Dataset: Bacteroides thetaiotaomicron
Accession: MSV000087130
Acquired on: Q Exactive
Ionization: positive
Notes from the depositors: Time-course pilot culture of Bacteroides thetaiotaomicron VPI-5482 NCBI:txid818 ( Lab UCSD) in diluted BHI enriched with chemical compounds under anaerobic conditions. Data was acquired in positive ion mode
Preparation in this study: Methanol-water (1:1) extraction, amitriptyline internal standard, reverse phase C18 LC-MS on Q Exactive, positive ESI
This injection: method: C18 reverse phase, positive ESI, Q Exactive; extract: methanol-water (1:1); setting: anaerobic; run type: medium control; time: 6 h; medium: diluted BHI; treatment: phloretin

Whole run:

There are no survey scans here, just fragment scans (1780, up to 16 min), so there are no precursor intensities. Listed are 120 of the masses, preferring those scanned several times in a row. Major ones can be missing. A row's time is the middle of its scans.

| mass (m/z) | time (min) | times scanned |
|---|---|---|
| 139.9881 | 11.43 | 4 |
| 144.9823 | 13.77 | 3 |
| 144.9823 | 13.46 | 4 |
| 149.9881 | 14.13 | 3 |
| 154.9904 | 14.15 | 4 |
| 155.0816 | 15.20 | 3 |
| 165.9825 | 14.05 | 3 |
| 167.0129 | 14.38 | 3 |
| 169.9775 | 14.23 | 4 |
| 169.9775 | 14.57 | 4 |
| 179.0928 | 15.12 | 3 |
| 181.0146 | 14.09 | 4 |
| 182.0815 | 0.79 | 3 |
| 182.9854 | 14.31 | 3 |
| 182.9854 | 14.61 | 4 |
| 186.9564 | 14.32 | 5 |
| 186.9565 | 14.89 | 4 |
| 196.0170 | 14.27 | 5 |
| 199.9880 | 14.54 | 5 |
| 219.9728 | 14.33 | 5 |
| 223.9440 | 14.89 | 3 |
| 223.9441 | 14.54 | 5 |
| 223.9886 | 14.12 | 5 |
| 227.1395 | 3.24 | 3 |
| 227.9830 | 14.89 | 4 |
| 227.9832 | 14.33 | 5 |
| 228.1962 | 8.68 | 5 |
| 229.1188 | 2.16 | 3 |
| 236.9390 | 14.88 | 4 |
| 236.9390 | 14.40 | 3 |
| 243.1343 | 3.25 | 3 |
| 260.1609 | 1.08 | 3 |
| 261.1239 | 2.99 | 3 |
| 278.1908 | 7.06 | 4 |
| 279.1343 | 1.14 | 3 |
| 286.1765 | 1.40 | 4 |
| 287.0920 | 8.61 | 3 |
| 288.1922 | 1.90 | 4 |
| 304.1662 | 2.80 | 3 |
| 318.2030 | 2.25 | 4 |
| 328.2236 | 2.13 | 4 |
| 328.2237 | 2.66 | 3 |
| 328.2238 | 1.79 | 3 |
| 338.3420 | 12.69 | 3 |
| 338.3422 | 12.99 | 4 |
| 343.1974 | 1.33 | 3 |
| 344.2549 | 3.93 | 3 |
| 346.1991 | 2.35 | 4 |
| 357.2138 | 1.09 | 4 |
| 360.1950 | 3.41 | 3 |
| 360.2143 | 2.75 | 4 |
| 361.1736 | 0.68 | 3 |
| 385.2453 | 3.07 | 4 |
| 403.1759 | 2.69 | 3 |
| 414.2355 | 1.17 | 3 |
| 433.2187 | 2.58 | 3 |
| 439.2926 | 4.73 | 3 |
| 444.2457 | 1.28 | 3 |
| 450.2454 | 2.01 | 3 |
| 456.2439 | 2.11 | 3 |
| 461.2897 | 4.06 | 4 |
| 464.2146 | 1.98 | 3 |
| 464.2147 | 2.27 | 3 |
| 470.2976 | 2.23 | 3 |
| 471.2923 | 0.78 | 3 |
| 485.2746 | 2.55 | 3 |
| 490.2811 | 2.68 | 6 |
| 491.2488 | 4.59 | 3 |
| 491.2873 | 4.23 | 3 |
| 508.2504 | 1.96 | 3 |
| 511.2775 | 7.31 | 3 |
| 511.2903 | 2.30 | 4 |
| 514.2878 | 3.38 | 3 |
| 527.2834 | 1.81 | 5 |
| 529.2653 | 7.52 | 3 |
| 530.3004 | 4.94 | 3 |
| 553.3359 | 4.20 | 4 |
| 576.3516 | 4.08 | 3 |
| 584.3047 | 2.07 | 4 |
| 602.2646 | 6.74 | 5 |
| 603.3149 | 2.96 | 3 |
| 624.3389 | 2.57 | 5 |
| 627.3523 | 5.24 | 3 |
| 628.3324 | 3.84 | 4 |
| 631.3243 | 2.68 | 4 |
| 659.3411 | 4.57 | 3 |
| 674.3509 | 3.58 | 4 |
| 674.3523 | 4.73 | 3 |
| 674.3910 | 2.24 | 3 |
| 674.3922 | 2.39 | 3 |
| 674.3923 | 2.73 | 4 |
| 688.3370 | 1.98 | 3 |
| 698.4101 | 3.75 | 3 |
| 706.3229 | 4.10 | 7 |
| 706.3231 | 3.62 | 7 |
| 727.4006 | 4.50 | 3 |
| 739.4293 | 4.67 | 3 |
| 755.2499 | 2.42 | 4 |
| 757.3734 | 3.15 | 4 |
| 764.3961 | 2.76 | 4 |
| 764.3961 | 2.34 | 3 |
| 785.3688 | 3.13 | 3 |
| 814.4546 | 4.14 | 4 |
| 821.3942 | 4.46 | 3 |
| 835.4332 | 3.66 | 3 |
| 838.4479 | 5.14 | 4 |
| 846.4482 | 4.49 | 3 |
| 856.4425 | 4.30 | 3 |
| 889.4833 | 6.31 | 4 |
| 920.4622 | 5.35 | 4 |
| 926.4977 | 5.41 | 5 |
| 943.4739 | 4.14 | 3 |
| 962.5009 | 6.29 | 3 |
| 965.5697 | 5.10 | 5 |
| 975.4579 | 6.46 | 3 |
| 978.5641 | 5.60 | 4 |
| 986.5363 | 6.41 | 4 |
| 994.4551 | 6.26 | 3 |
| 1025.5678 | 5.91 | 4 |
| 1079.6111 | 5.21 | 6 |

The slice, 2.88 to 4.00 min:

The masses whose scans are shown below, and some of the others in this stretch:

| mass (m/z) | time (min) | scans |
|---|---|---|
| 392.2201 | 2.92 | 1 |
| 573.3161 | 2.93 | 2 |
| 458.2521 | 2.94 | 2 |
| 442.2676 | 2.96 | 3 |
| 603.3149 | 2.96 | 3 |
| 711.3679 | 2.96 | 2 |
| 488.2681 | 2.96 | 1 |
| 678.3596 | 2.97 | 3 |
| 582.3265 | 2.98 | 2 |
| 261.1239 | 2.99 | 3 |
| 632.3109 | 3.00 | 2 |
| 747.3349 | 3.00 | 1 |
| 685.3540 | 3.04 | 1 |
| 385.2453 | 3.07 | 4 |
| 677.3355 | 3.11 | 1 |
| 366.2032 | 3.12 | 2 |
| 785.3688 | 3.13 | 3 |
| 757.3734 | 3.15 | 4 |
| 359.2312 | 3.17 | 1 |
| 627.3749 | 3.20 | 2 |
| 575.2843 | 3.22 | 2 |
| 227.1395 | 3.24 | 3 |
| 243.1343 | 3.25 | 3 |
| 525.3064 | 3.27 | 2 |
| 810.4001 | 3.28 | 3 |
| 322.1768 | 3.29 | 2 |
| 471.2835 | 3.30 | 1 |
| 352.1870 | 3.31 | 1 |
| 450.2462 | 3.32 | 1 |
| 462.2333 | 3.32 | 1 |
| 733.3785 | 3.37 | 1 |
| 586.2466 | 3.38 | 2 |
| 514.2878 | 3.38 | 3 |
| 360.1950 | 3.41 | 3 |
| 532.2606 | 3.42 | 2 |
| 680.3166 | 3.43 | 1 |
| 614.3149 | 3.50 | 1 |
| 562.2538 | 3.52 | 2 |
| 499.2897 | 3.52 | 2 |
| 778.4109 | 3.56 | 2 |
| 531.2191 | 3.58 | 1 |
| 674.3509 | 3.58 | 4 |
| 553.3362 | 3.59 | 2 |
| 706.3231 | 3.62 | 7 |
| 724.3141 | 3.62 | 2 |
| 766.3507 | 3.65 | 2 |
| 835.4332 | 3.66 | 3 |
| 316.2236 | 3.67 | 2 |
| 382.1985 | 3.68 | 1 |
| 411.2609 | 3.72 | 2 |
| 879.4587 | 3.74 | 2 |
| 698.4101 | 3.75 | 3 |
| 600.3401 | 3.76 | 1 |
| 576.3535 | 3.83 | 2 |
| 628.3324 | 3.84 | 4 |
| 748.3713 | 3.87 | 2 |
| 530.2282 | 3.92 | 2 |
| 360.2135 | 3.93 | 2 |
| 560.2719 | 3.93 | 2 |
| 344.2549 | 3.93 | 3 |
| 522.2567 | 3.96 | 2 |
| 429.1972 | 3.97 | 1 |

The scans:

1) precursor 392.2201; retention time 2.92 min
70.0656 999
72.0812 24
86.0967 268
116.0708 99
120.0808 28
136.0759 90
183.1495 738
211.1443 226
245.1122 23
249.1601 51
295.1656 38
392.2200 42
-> Likely formula C20H29N3O5 ([M+H]+, ion C20H30N3O5+). (p = 0.99).
Structure candidates for C20H29N3O5 [M+H]+, most likely first: Pro-Ile-Tyr, CCC(C)C(NC(=O)C1CCCN1)C(=O)NC(Cc1ccc(O)cc1)C(=O)O (25%); Pro-Leu-Tyr, CC(C)CC(NC(=O)C1CCCN1)C(=O)NC(Cc1ccc(O)cc1)C(=O)O (6%); not listed (69%)
Peak assignments: 70.0656 C4H8N+; 86.0967 C5H12N+; 116.0708 C5H10NO2+; 136.0759 C8H10NO+; 183.1495 C10H19N2O+; 211.1443 C11H19N2O2+ (loss of C9H11NO3); 249.1601 C14H21N2O2+ (loss of C6H9NO3); 392.2200 precursor

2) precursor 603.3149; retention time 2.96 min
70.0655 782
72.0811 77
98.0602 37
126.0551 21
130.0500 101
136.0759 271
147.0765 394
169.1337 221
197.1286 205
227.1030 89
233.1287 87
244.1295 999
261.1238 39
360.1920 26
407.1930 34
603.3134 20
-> [M+H]+ of C29H42N6O8; probably CC(C)C(N)C(=O)N1CCCC1C(=O)NC(Cc1ccc(O)cc1)C(=O)N1CCCC1C(=O)NC(CCC(N)=O)C(=O)O or a near isomer. (p = 0.79). Class: Polypeptides.
Peak assignments: 70.0655 C4H8N+; 72.0811 C4H10N+; 130.0500 C5H8NO3+; 136.0759 C8H10NO+; 147.0765 C5H11N2O3+; 169.1337 C9H17N2O+; 197.1286 C10H17N2O2+; 227.1030 C10H15N2O4+; 233.1287 C13H17N2O2+; 244.1295 C10H18N3O4+; 603.3134 precursor

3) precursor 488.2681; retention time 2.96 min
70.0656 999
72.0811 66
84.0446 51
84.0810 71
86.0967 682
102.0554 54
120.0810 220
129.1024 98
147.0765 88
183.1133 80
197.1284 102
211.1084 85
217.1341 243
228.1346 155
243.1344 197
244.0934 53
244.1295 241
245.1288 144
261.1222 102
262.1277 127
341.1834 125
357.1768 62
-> Small ions: 147.0765 C5H11N2O3+, 129.1024 C6H13N2O+, 120.0810 C8H10N+, 102.0554 C4H8NO2+, 86.0967 C5H12N+, 84.0810 C5H10N+, 84.0446 C4H6NO+, 72.0811 C4H10N+, 70.0656 C4H8N+. Commonly read as 120.0810 (phenylalanine immonium), 86.0967 (leucine or isoleucine immonium), 70.0656 (proline immonium), though other structures fit.

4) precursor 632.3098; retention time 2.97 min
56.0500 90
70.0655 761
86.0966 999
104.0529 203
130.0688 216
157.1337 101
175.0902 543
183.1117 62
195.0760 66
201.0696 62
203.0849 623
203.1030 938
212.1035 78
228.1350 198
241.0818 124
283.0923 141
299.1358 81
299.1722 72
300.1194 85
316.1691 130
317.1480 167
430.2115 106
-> Small ions: 157.1337 C8H17N2O+, 86.0966 C5H12N+, 70.0655 C4H8N+, 56.0500 C3H6N+. Commonly read as 86.0966 (leucine or isoleucine immonium), 70.0655 (proline immonium), though other structures fit.

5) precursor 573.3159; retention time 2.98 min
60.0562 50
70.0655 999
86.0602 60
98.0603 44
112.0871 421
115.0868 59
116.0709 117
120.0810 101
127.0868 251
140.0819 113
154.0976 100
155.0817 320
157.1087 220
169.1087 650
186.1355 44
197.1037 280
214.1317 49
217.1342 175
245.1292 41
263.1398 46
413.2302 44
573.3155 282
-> Tentatively NC(N)=NCCCC(N)C(=O)NCC(=O)N1CCCC1C(=O)NC(Cc1ccccc1)C(=O)N1CCCC1C(=O)O or a related isomer (C27H40N8O6, [M+H]+). (p = 0.52). Class: Polypeptides.
Structure candidates for C27H40N8O6 [M+H]+, most likely first: NC(N)=NCCCC(N)C(=O)NCC(=O)N1CCCC1C(=O)NC(Cc1ccccc1)C(=O)N1CCCC1C(=O)O (14%); not listed (86%)
Peak assignments: 70.0655 C4H8N+; 86.0602 C4H8NO+; 98.0603 C5H8NO+; 112.0871 C5H10N3+; 115.0868 C5H11N2O+; 116.0709 C5H10NO2+; 120.0810 C8H10N+; 127.0868 C6H11N2O+; 140.0819 C6H10N3O+; 154.0976 C7H12N3O+; 155.0817 C7H11N2O2+; 157.1087 C6H13N4O+; 169.1087 C7H13N4O+; 186.1355 C7H16N5O+; 197.1037 C8H13N4O2+; 217.1342 C13H17N2O+; 245.1292 C14H17N2O2+; 263.1398 C14H19N2O3+; 413.2302 C21H29N6O3+ (loss of C6H12N2O3); 573.3155 precursor

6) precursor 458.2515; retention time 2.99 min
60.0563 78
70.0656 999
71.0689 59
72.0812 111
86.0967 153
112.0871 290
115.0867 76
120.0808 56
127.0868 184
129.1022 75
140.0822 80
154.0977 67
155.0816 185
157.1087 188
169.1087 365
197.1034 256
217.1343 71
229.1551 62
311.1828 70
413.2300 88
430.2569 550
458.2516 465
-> Best ion formula, uncertain: C22H32N7O4+. (p = 0.80). Class: Carboxylic acids and derivatives.
Structure candidates for C22H31N7O4 [M+H]+, most likely first: N=C(N)NCCCC1NC(=O)CNC(=O)C2CCCN2C(=O)C(Cc2ccccc2)NC1=O (in silico) (8%); N=C(N)NCCCC1NC(=O)C(Cc2ccccc2)NC(=O)C2CCCN2C(=O)CNC1=O (in silico) (4%); not listed (88%)
Peak assignments: 70.0656 C4H8N+; 72.0812 C4H10N+; 86.0967 C5H12N+; 112.0871 C5H10N3+; 115.0867 C5H11N2O+; 120.0808 C8H10N+; 127.0868 C6H11N2O+; 129.1022 C6H13N2O+; 140.0822 C6H10N3O+; 154.0977 C7H12N3O+; 155.0816 C7H11N2O2+; 157.1087 C6H13N4O+; 169.1087 C7H13N4O+; 197.1034 C8H13N4O2+; 217.1343 C13H17N2O+; 229.1551 C11H21N2O3+; 311.1828 C13H23N6O3+ (loss of C9H9NO); 413.2300 C21H29N6O3+ (loss of CH3NO); 430.2569 C21H32N7O3+ (loss of CO); 458.2516 precursor

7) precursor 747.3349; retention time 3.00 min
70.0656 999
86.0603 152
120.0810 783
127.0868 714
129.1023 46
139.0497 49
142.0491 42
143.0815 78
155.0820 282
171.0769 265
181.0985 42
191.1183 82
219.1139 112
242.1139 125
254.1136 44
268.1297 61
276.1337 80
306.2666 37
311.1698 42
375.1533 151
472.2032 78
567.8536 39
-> Small ions: 171.0769 C7H11N2O3+, 155.0820 C7H11N2O2+, 143.0815 C6H11N2O2+, 127.0868 C6H11N2O+, 120.0810 C8H10N+, 86.0603 C4H8NO+, 70.0656 C4H8N+. Commonly read as 120.0810 (phenylalanine immonium), 70.0656 (proline immonium), though other structures fit.

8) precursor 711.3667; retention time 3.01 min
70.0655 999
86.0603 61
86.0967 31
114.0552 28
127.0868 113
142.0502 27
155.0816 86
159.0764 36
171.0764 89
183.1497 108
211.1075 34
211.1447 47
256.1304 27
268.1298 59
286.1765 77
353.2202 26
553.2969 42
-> Likely formula C31H50N8O11 ([M+H]+, ion C31H51N8O11+). (p = 0.86). Class: Polypeptides.
Peak assignments: 70.0655 C4H8N+; 86.0603 C4H8NO+; 127.0868 C6H11N2O+; 155.0816 C7H11N2O2+; 171.0764 C7H11N2O3+; 183.1497 C10H19N2O+; 211.1447 C11H19N2O2+; 286.1765 C13H24N3O4+

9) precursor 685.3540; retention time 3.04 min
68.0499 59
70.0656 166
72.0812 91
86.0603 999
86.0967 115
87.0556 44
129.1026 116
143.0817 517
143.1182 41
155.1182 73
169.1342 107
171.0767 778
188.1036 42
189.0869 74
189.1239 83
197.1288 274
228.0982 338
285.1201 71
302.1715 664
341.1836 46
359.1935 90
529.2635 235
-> Small ions: 171.0767 C7H11N2O3+, 169.1342 C9H17N2O+, 155.1182 C8H15N2O+, 143.0817 C6H11N2O2+, 129.1026 C6H13N2O+, 86.0967 C5H12N+, 86.0603 C4H8NO+, 72.0812 C4H10N+, 70.0656 C4H8N+, 68.0499 C4H6N+. Commonly read as 70.0656 (proline immonium), though other structures fit.

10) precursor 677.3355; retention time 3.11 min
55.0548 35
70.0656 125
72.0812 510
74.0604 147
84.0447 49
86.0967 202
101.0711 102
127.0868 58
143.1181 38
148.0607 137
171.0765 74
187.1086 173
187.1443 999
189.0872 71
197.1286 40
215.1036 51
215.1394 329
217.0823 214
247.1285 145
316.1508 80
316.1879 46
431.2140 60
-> Likely formula C28H48N6O13 ([M+H]+, ion C28H49N6O13+). (p = 0.98). Class: Carboxylic acids and derivatives.
Peak assignments: 70.0656 C4H8N+; 72.0812 C4H10N+; 74.0604 C3H8NO+; 84.0447 C4H6NO+; 86.0967 C5H12N+; 101.0711 C4H9N2O+; 127.0868 C6H11N2O+; 148.0607 C5H10NO4+; 171.0765 C7H11N2O3+; 187.1086 C8H15N2O3+; 187.1443 C9H19N2O2+; 189.0872 C7H13N2O4+; 197.1286 C10H17N2O2+; 215.1394 C10H19N2O3+; 217.0823 C8H13N2O5+; 247.1285 C10H19N2O5+; 316.1508 C13H22N3O6+; 316.1879 C14H26N3O5+

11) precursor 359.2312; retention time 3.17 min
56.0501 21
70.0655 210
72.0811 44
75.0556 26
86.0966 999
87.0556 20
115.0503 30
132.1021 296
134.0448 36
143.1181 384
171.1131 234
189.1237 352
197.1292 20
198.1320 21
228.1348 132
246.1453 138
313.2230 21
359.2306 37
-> Likely formula C16H30N4O5 ([M+H]+, ion C16H31N4O5+). (p = 0.97). Class: Polypeptides.
Peak assignments: 70.0655 C4H8N+; 72.0811 C4H10N+; 86.0966 C5H12N+; 132.1021 C6H14NO2+; 143.1181 C7H15N2O+; 171.1131 C8H15N2O2+ (loss of C8H16N2O3); 189.1237 C8H17N2O3+ (loss of C8H14N2O2); 228.1348 C10H18N3O3+ (loss of C6H13NO2); 246.1453 C10H20N3O4+ (loss of C6H11NO); 359.2306 precursor

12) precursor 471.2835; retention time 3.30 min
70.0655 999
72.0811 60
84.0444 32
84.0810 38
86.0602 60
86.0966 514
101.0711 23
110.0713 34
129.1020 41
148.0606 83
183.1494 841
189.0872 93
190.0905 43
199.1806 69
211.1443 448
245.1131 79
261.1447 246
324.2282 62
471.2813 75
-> Likely formula C22H38N4O7 ([M+H]+, ion C22H39N4O7+). (p = 0.95).
Peak assignments: 70.0655 C4H8N+; 72.0811 C4H10N+; 86.0602 C4H8NO+; 86.0966 C5H12N+; 129.1020 C6H13N2O+; 148.0606 C5H10NO4+; 183.1494 C10H19N2O+; 189.0872 C7H13N2O4+; 199.1806 C11H23N2O+; 211.1443 C11H19N2O2+; 245.1131 C10H17N2O5+; 261.1447 C11H21N2O5+; 324.2282 C17H30N3O3+ (loss of C5H9NO4); 471.2813 precursor

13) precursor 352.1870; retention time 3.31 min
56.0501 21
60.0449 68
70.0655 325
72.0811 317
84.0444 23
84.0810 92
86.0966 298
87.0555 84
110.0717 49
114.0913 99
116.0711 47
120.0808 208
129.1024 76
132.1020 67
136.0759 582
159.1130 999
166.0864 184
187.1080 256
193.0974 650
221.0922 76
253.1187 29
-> Likely formula C17H25N3O5 ([M+H]+, ion C17H26N3O5+). (p = 0.99).
Structure candidates for C17H25N3O5 [M+H]+, most likely first: Gly-Tyr-Ile, CCC(C)C(NC(=O)C(Cc1ccc(O)cc1)NC(=O)CN)C(=O)O (12%); Gly-Tyr-Leu, CC(C)CC(NC(=O)C(Cc1ccc(O)cc1)NC(=O)CN)C(=O)O (10%); not listed (78%)
Peak assignments: 60.0449 C2H6NO+; 70.0655 C4H8N+; 72.0811 C4H10N+; 84.0810 C5H10N+; 86.0966 C5H12N+; 87.0555 C3H7N2O+; 110.0717 C5H8N3+; 114.0913 C6H12NO+; 116.0711 C5H10NO2+; 120.0808 C8H10N+; 129.1024 C6H13N2O+; 132.1020 C6H14NO2+; 136.0759 C8H10NO+; 159.1130 C7H15N2O2+ (loss of C10H11NO3); 166.0864 C9H12NO2+ (loss of C8H14N2O3); 187.1080 C8H15N2O3+ (loss of C9H11NO2); 193.0974 C10H13N2O2+ (loss of C7H13NO3); 221.0922 C11H13N2O3+ (loss of C6H13NO2)

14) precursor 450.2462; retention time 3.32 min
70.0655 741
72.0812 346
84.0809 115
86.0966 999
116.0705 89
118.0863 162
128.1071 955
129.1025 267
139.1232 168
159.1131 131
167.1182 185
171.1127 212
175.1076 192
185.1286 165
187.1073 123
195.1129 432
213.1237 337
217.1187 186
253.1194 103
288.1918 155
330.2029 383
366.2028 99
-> Precursor loses C6H10O5 to 288.1918. Small ions: 171.1127 C8H15N2O2+, 167.1182 C9H15N2O+, 159.1131 C7H15N2O2+, 139.1232 C8H15N2+, 129.1025 C6H13N2O+, 128.1071 C7H14NO+, 118.0863 C5H12NO2+, 116.0705 C5H10NO2+, 86.0966 C5H12N+, 84.0809 C5H10N+, 72.0812 C4H10N+, 70.0655 C4H8N+. Commonly read as 86.0966 (leucine or isoleucine immonium), 70.0655 (proline immonium), though other structures fit. Candidate ion formulas, none certain: C19H36N3O9+ 0.10.

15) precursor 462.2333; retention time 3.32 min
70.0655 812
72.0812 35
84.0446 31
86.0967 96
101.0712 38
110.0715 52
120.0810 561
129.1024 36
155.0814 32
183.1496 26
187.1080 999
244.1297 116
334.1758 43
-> Likely formula C22H31N5O6 ([M+H]+, ion C22H32N5O6+). (p = 0.96). Class: Polypeptides.
Structure candidates for C22H31N5O6 [M+H]+, most likely first: CC(NC(=O)C1CCCN1C(=O)CNC(=O)C(C)NC(=O)C(N)Cc1ccccc1)C(=O)O (in silico) (14%); CC(N)C(=O)NC(Cc1ccccc1)C(=O)NCC(=O)N1CCCC1C(=O)NC(C)C(=O)O (in silico) (7%); not listed (79%)
Peak assignments: 70.0655 C4H8N+; 86.0967 C5H12N+; 110.0715 C5H8N3+; 120.0810 C8H10N+; 187.1080 C8H15N2O3+; 244.1297 C10H18N3O4+; 334.1758 C17H24N3O4+ (loss of C5H8N2O2)

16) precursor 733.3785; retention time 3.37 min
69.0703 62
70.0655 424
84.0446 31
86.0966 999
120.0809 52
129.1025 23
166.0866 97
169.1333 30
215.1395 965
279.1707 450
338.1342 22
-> Small ions: 120.0809 C8H10N+, 86.0966 C5H12N+, 70.0655 C4H8N+, 69.0703 C5H9+. Commonly read as 86.0966 (leucine or isoleucine immonium), 70.0655 (proline immonium), though other structures fit.

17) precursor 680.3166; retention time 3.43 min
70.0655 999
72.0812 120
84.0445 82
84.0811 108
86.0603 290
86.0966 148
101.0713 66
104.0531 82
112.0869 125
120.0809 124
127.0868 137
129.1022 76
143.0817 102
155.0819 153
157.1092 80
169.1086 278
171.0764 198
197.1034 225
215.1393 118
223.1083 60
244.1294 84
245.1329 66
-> Small ions: 171.0764 C7H11N2O3+, 169.1086 C7H13N4O+, 155.0819 C7H11N2O2+, 143.0817 C6H11N2O2+, 129.1022 C6H13N2O+, 127.0868 C6H11N2O+, 120.0809 C8H10N+, 112.0869 C5H10N3+, 101.0713 C4H9N2O+, 86.0966 C5H12N+, 86.0603 C4H8NO+, 84.0811 C5H10N+, 84.0445 C4H6NO+, 72.0812 C4H10N+, 70.0655 C4H8N+. Commonly read as 70.0655 (proline immonium), though other structures fit.

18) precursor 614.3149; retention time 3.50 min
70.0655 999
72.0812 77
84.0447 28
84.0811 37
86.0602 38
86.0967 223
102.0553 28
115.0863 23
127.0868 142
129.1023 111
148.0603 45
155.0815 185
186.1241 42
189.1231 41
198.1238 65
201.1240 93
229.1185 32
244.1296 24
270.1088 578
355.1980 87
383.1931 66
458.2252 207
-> Likely formula C26H43N7O10 ([M+H]+, ion C26H44N7O10+). (p = 0.95).
Peak assignments: 70.0655 C4H8N+; 72.0812 C4H10N+; 86.0967 C5H12N+; 127.0868 C6H11N2O+; 129.1023 C6H13N2O+; 148.0603 C5H10NO4+; 155.0815 C7H11N2O2+; 186.1241 C8H16N3O2+; 189.1231 C8H17N2O3+; 198.1238 C9H16N3O2+; 201.1240 C9H17N2O3+; 270.1088 C11H16N3O5+; 458.2252 C19H32N5O8+ (loss of C7H12N2O2)

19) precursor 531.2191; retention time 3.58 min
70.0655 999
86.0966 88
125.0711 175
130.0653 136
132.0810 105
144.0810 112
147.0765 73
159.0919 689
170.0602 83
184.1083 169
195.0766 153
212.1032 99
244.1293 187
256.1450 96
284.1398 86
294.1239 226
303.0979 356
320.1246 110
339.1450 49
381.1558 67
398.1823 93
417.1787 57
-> Likely formula C24H30N6O8 ([M+H]+, ion C24H31N6O8+). (p = 1.00). Class: Polypeptides.
Structure candidates for C24H30N6O8 [M+H]+, most likely first: NC(=O)CC(N)C(=O)N1CCCC1C(=O)NC(Cc1c[nH]c2ccccc12)C(=O)NC(CC(=O)O)C(=O)O (in silico) (22%); not listed (78%)
Peak assignments: 70.0655 C4H8N+; 86.0966 C5H12N+; 125.0711 C6H9N2O+; 130.0653 C9H8N+; 132.0810 C9H10N+; 144.0810 C10H10N+; 147.0765 C5H11N2O3+; 159.0919 C10H11N2+; 170.0602 C11H8NO+; 184.1083 C8H14N3O2+; 195.0766 C9H11N2O3+; 212.1032 C9H14N3O3+; 244.1293 C10H18N3O4+; 256.1450 C15H18N3O+; 284.1398 C16H18N3O2+; 294.1239 C17H16N3O2+; 303.0979 C15H15N2O5+; 320.1246 C15H18N3O5+

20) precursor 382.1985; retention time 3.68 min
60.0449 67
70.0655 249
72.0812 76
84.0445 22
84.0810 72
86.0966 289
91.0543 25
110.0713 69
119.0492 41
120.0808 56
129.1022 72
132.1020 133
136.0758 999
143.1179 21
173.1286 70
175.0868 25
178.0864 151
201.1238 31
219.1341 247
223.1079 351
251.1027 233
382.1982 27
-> Likely formula C18H27N3O6 ([M+H]+, ion C18H28N3O6+). (p = 0.99).
Structure candidates for C18H27N3O6 [M+H]+, most likely first: Tyr-Ser-Ile, CCC(C)C(NC(=O)C(CO)NC(=O)C(N)Cc1ccc(O)cc1)C(=O)O (21%); Tyr-Ser-Leu, CC(C)CC(NC(=O)C(CO)NC(=O)C(N)Cc1ccc(O)cc1)C(=O)O (16%); not listed (63%)
Peak assignments: 60.0449 C2H6NO+; 70.0655 C4H8N+; 72.0812 C4H10N+; 84.0810 C5H10N+; 86.0966 C5H12N+; 110.0713 C5H8N3+; 119.0492 C8H7O+; 120.0808 C8H10N+; 129.1022 C6H13N2O+; 132.1020 C6H14NO2+; 136.0758 C8H10NO+; 173.1286 C8H17N2O2+; 178.0864 C10H12NO2+; 219.1341 C9H19N2O4+ (loss of C9H9NO2); 223.1079 C11H15N2O3+ (loss of C7H13NO3); 251.1027 C12H15N2O4+ (loss of C6H13NO2); 382.1982 precursor

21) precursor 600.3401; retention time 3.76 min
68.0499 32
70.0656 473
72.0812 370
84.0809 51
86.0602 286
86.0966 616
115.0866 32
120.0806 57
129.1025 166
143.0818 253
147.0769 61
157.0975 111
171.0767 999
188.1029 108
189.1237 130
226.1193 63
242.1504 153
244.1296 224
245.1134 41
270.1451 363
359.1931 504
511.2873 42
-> Small ions: 171.0767 C7H11N2O3+, 157.0975 C7H13N2O2+, 147.0769 C5H11N2O3+, 143.0818 C6H11N2O2+, 129.1025 C6H13N2O+, 120.0806 C8H10N+, 86.0966 C5H12N+, 86.0602 C4H8NO+, 84.0809 C5H10N+, 72.0812 C4H10N+, 70.0656 C4H8N+. Commonly read as 86.0966 (leucine or isoleucine immonium), 70.0656 (proline immonium), though other structures fit. Candidate ion formulas, none certain: C31H46N5O7+ 0.25.

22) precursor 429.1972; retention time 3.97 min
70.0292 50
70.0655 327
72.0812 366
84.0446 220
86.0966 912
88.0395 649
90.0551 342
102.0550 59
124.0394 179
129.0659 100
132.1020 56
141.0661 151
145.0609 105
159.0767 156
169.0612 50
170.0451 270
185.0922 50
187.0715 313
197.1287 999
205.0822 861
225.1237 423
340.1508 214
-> Likely formula C18H28N4O8 ([M+H]+, ion C18H29N4O8+). (p = 0.98). Class: Polypeptides.
Peak assignments: 70.0292 C3H4NO+; 70.0655 C4H8N+; 72.0812 C4H10N+; 84.0446 C4H6NO+; 86.0966 C5H12N+; 88.0395 C3H6NO2+; 90.0551 C3H8NO2+; 102.0550 C4H8NO2+; 124.0394 C6H6NO2+; 129.0659 C5H9N2O2+; 132.1020 C6H14NO2+; 141.0661 C6H9N2O2+; 145.0609 C5H9N2O3+; 159.0767 C6H11N2O3+; 169.0612 C7H9N2O3+; 170.0451 C7H8NO4+; 185.0922 C8H13N2O3+; 187.0715 C7H11N2O4+; 197.1287 C10H17N2O2+; 205.0822 C7H13N2O5+; 225.1237 C11H17N2O3+; 340.1508 C15H22N3O6+ (loss of C3H7NO2)

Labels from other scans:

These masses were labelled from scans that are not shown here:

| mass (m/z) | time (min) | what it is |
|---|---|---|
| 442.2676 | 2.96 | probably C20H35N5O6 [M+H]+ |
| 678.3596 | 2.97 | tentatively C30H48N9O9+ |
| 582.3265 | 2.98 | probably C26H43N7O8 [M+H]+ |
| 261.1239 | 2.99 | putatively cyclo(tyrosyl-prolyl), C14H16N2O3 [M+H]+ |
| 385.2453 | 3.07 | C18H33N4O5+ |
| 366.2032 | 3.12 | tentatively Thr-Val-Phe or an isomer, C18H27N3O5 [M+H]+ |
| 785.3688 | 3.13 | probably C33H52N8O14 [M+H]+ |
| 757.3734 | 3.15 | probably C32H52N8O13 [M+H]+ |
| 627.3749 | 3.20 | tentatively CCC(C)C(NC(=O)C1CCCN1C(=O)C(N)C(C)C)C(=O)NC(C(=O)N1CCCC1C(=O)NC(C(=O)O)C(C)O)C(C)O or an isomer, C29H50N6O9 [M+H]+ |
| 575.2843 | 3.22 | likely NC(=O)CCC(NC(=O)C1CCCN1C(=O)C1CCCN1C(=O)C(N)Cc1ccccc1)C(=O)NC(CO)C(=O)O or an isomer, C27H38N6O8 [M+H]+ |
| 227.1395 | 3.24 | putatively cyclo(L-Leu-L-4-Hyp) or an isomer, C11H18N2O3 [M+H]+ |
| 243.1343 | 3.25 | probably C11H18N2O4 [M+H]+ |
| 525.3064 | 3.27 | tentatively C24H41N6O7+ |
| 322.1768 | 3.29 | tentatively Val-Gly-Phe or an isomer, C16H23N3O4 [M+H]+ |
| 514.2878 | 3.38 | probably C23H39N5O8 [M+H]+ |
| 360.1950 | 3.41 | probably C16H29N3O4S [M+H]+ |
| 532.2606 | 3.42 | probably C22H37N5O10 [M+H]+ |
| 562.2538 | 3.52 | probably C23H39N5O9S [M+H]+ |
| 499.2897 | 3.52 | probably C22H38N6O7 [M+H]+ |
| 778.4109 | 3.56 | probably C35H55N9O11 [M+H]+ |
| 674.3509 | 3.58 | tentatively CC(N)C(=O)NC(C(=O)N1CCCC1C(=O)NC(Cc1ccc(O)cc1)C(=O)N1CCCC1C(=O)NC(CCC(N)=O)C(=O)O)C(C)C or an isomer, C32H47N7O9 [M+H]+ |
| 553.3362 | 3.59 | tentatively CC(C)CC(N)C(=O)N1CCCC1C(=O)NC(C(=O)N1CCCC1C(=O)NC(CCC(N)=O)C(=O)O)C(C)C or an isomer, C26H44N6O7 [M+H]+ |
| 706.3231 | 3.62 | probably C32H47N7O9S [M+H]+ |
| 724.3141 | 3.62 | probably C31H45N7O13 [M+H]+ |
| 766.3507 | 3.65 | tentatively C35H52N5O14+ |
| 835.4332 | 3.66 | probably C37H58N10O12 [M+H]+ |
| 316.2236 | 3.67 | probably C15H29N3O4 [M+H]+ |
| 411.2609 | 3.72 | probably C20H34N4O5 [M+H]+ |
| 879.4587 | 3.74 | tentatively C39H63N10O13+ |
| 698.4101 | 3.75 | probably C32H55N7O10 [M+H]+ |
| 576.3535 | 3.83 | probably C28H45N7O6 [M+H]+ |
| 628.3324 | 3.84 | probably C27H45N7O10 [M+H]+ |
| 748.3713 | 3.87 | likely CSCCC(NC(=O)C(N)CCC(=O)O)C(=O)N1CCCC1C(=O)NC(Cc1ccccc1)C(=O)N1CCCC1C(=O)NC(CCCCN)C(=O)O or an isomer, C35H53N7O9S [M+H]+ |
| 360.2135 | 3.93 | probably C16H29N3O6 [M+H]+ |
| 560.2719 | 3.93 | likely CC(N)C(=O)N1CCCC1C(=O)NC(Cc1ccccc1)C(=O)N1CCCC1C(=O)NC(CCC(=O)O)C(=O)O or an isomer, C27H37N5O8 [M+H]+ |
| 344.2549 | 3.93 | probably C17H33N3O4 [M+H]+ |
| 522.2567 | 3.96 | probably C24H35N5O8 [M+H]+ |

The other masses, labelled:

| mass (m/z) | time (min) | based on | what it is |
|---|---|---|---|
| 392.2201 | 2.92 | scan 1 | probably C20H29N3O5 [M+H]+ |
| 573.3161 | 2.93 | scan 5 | tentatively NC(N)=NCCCC(N)C(=O)NCC(=O)N1CCCC1C(=O)NC(Cc1ccccc1)C(=O)N1CCCC1C(=O)O or an isomer, C27H40N8O6 [M+H]+ |
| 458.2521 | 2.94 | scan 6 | tentatively C22H32N7O4+ |
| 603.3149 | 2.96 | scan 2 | likely CC(C)C(N)C(=O)N1CCCC1C(=O)NC(Cc1ccc(O)cc1)C(=O)N1CCCC1C(=O)NC(CCC(N)=O)C(=O)O or an isomer, C29H42N6O8 [M+H]+ |
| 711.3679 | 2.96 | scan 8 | probably C31H50N8O11 [M+H]+ |
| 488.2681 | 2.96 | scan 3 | no label |
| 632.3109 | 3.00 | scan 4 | no label |
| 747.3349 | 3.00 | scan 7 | no label |
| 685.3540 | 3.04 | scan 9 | no label |
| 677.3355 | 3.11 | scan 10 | probably C28H48N6O13 [M+H]+ |
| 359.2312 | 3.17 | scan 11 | probably C16H30N4O5 [M+H]+ |
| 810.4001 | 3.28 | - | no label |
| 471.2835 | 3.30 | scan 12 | probably C22H38N4O7 [M+H]+ |
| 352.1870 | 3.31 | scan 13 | probably C17H25N3O5 [M+H]+ |
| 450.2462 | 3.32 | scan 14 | no label |
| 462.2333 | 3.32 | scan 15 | probably C22H31N5O6 [M+H]+ |
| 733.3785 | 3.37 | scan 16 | no label |
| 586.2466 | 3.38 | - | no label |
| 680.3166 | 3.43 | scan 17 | no label |
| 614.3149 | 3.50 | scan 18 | probably C26H43N7O10 [M+H]+ |
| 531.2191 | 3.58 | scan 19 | probably C24H30N6O8 [M+H]+ |
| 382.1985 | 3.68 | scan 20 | probably C18H27N3O6 [M+H]+ |
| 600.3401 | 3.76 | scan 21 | no label |
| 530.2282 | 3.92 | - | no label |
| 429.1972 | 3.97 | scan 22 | probably C18H28N4O8 [M+H]+ |